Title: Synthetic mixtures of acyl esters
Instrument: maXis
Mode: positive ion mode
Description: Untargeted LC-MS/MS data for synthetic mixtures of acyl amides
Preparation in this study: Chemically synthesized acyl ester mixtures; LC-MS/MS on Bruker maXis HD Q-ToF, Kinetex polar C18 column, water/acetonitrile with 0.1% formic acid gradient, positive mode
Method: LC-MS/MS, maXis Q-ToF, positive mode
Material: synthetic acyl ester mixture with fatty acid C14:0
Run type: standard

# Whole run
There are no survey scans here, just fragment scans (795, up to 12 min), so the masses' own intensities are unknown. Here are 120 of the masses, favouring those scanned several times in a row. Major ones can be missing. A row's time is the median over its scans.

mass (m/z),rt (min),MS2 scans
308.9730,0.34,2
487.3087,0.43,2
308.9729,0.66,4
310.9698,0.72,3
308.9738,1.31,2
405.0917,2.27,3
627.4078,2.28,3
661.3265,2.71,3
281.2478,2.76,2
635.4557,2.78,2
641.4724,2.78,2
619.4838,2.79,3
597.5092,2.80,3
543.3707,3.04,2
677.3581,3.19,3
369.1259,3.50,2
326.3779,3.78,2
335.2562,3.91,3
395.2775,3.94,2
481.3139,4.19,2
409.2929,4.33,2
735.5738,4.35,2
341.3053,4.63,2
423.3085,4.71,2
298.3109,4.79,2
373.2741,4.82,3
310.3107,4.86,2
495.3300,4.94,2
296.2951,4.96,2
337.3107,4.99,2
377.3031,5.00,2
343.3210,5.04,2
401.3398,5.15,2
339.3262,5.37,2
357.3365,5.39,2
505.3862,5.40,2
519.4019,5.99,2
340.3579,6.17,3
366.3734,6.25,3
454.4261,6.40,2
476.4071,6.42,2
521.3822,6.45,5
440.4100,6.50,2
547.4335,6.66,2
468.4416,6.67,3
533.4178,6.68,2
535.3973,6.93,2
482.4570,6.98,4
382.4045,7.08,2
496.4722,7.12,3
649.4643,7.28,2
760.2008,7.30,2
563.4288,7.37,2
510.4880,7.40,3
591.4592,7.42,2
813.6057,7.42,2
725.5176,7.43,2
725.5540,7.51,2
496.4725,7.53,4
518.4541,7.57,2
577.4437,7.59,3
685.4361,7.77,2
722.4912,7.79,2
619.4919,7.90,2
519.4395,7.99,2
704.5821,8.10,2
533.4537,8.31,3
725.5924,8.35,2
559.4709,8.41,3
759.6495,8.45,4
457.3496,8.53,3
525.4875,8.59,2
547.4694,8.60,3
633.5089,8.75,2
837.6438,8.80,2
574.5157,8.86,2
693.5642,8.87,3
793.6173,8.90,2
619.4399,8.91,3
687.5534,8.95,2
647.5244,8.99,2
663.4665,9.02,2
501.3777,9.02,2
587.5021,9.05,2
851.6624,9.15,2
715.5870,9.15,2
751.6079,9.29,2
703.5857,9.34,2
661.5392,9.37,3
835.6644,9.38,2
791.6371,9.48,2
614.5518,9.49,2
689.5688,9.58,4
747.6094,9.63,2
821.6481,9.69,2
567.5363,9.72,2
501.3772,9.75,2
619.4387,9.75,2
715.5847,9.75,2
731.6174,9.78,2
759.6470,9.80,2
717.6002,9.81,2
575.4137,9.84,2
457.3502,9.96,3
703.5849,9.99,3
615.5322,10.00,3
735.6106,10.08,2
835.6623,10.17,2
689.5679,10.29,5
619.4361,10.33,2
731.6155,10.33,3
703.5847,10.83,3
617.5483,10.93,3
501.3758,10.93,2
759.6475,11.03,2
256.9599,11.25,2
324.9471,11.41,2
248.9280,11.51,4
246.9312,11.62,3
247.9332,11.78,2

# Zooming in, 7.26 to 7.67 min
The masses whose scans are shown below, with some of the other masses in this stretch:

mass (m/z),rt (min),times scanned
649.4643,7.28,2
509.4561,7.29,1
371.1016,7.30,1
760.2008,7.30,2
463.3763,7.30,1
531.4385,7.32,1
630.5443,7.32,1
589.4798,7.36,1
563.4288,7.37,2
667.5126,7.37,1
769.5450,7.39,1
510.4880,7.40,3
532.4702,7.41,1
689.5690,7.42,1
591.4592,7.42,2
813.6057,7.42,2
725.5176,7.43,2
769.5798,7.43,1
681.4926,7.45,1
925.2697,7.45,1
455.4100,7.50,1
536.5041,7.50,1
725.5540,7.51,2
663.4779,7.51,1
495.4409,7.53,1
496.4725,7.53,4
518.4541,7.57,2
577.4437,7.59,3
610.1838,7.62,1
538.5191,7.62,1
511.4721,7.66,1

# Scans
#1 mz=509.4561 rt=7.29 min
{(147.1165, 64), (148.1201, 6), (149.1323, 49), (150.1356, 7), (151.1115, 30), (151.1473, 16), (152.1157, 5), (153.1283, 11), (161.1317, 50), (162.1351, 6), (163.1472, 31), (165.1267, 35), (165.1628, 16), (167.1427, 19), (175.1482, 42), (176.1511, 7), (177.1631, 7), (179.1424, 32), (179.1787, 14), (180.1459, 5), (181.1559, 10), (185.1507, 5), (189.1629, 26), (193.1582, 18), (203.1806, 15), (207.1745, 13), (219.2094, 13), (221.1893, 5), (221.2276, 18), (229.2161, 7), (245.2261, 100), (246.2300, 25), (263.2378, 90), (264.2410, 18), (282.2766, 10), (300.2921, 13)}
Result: The ion is C32H61O4+. Estimated probability 0.99. Class: Fatty Acyls.
Peak assignments:
  147.1165 = C11H15+
  149.1323 = C11H17+
  151.1115 = C10H15O+
  151.1473 = C11H19+
  153.1283 = C10H17O+
  161.1317 = C12H17+
  163.1472 = C12H19+
  165.1267 = C11H17O+
  165.1628 = C12H21+
  167.1427 = C11H19O+
  175.1482 = C13H19+
  177.1631 = C13H21+
  179.1424 = C12H19O+
  179.1787 = C13H23+
  189.1629 = C14H21+
  193.1582 = C13H21O+
  207.1745 = C14H23O+
  221.1893 = C15H25O+
  229.2161 = C14H29O2+
  245.2261 = C18H29+
  263.2378 = C18H31O+

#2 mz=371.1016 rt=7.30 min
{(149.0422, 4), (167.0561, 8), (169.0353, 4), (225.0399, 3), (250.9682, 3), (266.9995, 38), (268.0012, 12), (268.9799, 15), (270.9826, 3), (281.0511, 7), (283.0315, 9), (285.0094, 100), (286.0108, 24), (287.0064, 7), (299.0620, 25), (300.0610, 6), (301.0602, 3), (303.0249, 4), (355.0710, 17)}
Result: Likely siloxane background ion. Estimated probability 0.95.

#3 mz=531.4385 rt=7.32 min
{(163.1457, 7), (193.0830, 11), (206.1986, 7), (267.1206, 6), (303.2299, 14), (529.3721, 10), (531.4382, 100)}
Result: Tentatively CCCCCCCCCCCCCC(=O)OC(CC=CCCCCCCCC(=O)O)CCCCCC or a related isomer (C32H60O4, [M+Na]+). Another ion of the same compound would help confirm this. Estimated probability 0.50.
Peak assignments:
  193.0830 = C9H14NaO3+
  303.2299 = C18H32NaO2+
  531.4382 = precursor

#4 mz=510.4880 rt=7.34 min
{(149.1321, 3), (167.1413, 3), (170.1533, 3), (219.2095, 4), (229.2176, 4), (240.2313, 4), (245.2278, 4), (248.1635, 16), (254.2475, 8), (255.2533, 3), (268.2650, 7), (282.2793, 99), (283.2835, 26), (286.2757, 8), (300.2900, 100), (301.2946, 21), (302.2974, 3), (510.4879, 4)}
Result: Ion formula probably C32H64NO3+. A better scan would help confirm this. Estimated probability 0.90.
Peak assignments:
  240.2313 = C15H30NO+
  254.2475 = C16H32NO+
  282.2793 = C18H36NO+
  300.2900 = C18H38NO2+
  510.4879 = precursor

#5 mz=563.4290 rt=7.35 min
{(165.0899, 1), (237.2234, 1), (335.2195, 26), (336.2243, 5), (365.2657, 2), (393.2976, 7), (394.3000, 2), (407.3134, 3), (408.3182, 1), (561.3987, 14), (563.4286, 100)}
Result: Ion formula probably C32H60NaO6+. A better scan would help confirm this. Estimated probability 0.77.
Peak assignments:
  335.2195 = C18H32NaO4+
  365.2657 = C20H38NaO4+
  393.2976 = C22H42NaO4+
  407.3134 = C23H44NaO4+
  563.4286 = precursor

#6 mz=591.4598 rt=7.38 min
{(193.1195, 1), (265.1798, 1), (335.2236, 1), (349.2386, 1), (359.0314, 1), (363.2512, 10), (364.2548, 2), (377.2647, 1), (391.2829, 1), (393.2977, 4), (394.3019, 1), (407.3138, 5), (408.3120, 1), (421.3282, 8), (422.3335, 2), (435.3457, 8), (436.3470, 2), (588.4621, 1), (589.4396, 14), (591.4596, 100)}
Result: Likely formula C34H64O6 ([M+Na]+, ion C34H64NaO6+). Another ion of the same compound would help confirm this. Estimated probability 0.71.
Peak assignments:
  193.1195 = C10H18NaO2+
  265.1798 = C16H25O3+
  363.2512 = C20H36NaO4+
  393.2977 = C22H42NaO4+
  407.3138 = C23H44NaO4+
  421.3282 = C24H46NaO4+
  435.3457 = C27H47O4+
  591.4596 = precursor

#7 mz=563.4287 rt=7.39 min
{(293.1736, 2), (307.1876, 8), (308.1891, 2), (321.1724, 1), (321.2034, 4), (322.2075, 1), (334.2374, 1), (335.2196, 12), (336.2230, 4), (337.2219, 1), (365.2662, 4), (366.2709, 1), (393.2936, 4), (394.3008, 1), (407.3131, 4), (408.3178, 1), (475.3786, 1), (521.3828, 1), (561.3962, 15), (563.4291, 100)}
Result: Ion formula probably C32H60NaO6+. A better scan would help confirm this. Estimated probability 0.76.
Peak assignments:
  307.1876 = C16H28NaO4+
  321.2034 = C17H30NaO4+
  335.2196 = C18H32NaO4+
  365.2662 = C20H38NaO4+
  407.3131 = C23H44NaO4+
  475.3786 = C30H51O4+
  563.4291 = precursor

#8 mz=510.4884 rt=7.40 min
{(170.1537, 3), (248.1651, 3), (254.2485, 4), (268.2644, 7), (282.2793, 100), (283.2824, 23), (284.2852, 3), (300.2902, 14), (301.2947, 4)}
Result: Likely formula C32H63NO3 ([M+H]+, ion C32H64NO3+). Estimated probability 0.92.
Ranked candidates for C32H63NO3 [M+H]+:
  2-(hexadecanoylamino)ethyl tetradecanoate, CCCCCCCCCCCCCCCC(=O)NCCOC(=O)CCCCCCCCCCCCC: 0.24
  N-(2-hydroxyethyl)-N-tetradecanoylhexadecanamide, CCCCCCCCCCCCCCCC(=O)N(CCO)C(=O)CCCCCCCCCCCCC: 0.06
  CCCCCCCCCCCCCCCC(=O)OCCNC(=O)CCCCCCCCCCCCC (in silico): 0.03
  none of these: 0.67
Peak assignments:
  282.2793 = C18H36NO+
  300.2902 = C18H38NO2+

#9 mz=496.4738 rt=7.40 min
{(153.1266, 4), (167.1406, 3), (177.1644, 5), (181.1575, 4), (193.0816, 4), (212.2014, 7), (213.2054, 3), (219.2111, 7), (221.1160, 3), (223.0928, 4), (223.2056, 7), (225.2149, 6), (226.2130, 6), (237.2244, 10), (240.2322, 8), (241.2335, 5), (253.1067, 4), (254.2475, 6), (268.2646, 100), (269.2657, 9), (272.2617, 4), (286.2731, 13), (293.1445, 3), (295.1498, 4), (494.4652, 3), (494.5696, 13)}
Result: Ion formula probably C31H62NO3+.

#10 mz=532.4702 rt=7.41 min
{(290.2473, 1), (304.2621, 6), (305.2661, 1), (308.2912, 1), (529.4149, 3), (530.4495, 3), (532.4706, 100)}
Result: Comes out with scan 8, and together they fit one molecule, C32H63NO3, as [M+H]+ there and [M+Na]+ here. So this ion is probably C32H63NNaO3+.

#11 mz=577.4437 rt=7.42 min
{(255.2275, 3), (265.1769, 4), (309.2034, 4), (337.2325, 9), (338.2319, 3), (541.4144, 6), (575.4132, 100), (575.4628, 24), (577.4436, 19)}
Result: Ion formula probably C33H62NaO6+. A better scan would help confirm this. Some main peaks are unassigned, so the spectrum may be mixed.

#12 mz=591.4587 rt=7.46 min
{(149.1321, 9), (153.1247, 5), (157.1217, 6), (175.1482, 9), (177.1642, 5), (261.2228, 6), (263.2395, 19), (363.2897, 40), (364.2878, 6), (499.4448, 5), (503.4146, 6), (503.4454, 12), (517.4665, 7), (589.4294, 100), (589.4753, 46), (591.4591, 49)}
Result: By mass alone: 157.1217 C9H17O2+, 149.1321 C11H17+.

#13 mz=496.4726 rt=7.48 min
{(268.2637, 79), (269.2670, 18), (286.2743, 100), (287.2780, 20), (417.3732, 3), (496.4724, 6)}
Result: Likely formula C31H61NO3 ([M+H]+, ion C31H62NO3+). Estimated probability 0.79.
Peak assignments:
  268.2637 = C17H34NO+
  286.2743 = C17H36NO2+
  496.4724 = precursor

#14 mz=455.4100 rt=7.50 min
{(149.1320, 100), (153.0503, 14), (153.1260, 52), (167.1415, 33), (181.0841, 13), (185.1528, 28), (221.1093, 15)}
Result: Likely formula C28H54O4 ([M+H]+, ion C28H55O4+). Estimated probability 0.95. Class: Fatty Acyls.
Peak assignments:
  149.1320 = C11H17+
  185.1528 = C11H21O2+

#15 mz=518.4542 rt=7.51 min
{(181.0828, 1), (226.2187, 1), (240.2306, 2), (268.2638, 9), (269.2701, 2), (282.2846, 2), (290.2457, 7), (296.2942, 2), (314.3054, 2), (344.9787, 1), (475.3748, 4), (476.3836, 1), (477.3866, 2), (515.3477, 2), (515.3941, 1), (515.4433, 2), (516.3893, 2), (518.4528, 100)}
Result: Comes out with scan 13, and together they fit one molecule, C31H61NO3, as [M+H]+ there and [M+Na]+ here. That would make the ion C31H61NNaO3+.

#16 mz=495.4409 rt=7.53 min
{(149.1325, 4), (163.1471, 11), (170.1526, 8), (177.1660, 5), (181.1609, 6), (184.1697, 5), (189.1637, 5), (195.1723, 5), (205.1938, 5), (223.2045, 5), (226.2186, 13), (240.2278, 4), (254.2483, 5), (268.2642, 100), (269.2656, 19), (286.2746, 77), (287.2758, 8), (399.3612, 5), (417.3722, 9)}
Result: Ion formula probably C31H59O4+. Some main peaks are unassigned, so the spectrum may be mixed.

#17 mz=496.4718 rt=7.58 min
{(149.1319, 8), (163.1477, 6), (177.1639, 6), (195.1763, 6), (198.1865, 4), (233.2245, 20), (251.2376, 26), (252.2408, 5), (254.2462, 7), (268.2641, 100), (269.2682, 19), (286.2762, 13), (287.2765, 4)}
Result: Ion formula probably C31H62NO3+. A better scan would help confirm this. Estimated probability 0.69.
Peak assignments:
  149.1319 = C11H17+
  163.1477 = C12H19+
  177.1639 = C13H21+
  251.2376 = C17H31O+
  268.2641 = C17H34NO+

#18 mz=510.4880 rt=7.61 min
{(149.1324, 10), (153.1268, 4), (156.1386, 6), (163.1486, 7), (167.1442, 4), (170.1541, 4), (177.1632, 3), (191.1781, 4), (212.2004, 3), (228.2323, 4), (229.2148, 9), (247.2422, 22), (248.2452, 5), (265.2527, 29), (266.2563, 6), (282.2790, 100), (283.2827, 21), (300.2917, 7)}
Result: Likely formula C32H63NO3 ([M+H]+, ion C32H64NO3+). Estimated probability 0.76. Class: Fatty Acyls.
Peak assignments:
  149.1324 = C11H17+
  153.1268 = C10H17O+
  156.1386 = C9H18NO+
  163.1486 = C12H19+
  170.1541 = C10H20NO+
  228.2323 = C14H30NO+
  247.2422 = C18H31+
  265.2527 = C18H33O+
  282.2790 = C18H36NO+

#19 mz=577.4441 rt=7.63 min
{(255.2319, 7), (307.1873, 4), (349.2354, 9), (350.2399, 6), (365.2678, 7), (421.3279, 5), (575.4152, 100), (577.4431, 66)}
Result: Ion formula probably C33H62NaO6+. A better scan would help confirm this. Some main peaks are unassigned, so the spectrum may be mixed.

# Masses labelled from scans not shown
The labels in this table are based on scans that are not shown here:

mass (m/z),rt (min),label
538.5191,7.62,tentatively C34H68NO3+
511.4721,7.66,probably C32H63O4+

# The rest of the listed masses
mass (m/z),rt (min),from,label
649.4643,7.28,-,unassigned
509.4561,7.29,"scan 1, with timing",probably [M+H]+ of the molecule that gives 531.4385 (C32H60O4)
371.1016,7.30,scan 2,probably a siloxane background ion
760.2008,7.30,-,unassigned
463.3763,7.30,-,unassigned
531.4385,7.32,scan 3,"tentatively CCCCCCCCCCCCCC(=O)OC(CC=CCCCCCCCC(=O)O)CCCCCC or an isomer, C32H60O4 [M+Na]+"
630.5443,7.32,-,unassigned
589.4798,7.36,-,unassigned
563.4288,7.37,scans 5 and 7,tentatively C32H60NaO6+
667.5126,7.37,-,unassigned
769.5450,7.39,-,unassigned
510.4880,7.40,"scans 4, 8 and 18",probably C32H63NO3 [M+H]+
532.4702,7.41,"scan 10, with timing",probably [M+Na]+ of the molecule that gives 510.4880 (C32H63NO3)
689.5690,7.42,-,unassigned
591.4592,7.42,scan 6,probably C34H64O6 [M+Na]+
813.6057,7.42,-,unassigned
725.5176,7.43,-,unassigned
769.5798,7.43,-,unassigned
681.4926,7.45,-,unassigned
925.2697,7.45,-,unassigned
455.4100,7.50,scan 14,probably C28H54O4 [M+H]+
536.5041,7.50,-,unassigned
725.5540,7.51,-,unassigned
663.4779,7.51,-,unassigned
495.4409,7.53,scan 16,tentatively C31H59O4+ (the spectrum may be mixed)
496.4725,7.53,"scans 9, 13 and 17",probably C31H61NO3 [M+H]+
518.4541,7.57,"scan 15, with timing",probably [M+Na]+ of the molecule that gives 496.4725 (C31H61NO3)
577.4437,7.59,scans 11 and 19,tentatively C33H62NaO6+ (the spectrum may be mixed)
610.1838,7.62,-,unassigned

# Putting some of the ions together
- At 7.32 min, 2 masses probably come from one molecule, tentatively CCCCCCCCCCCCCC(=O)OC(CC=CCCCCCCCC(=O)O)CCCCCC or an isomer (C32H60O4): 531.4385 [M+Na]+ and 509.4561 [M+H]+.
- At 7.40 min, 2 masses probably come from one molecule, C32H63NO3: 510.4880 [M+H]+ and 532.4702 [M+Na]+.
- At 7.53 min, 2 masses probably come from one molecule, C31H61NO3: 496.4725 [M+H]+ and 518.4541 [M+Na]+.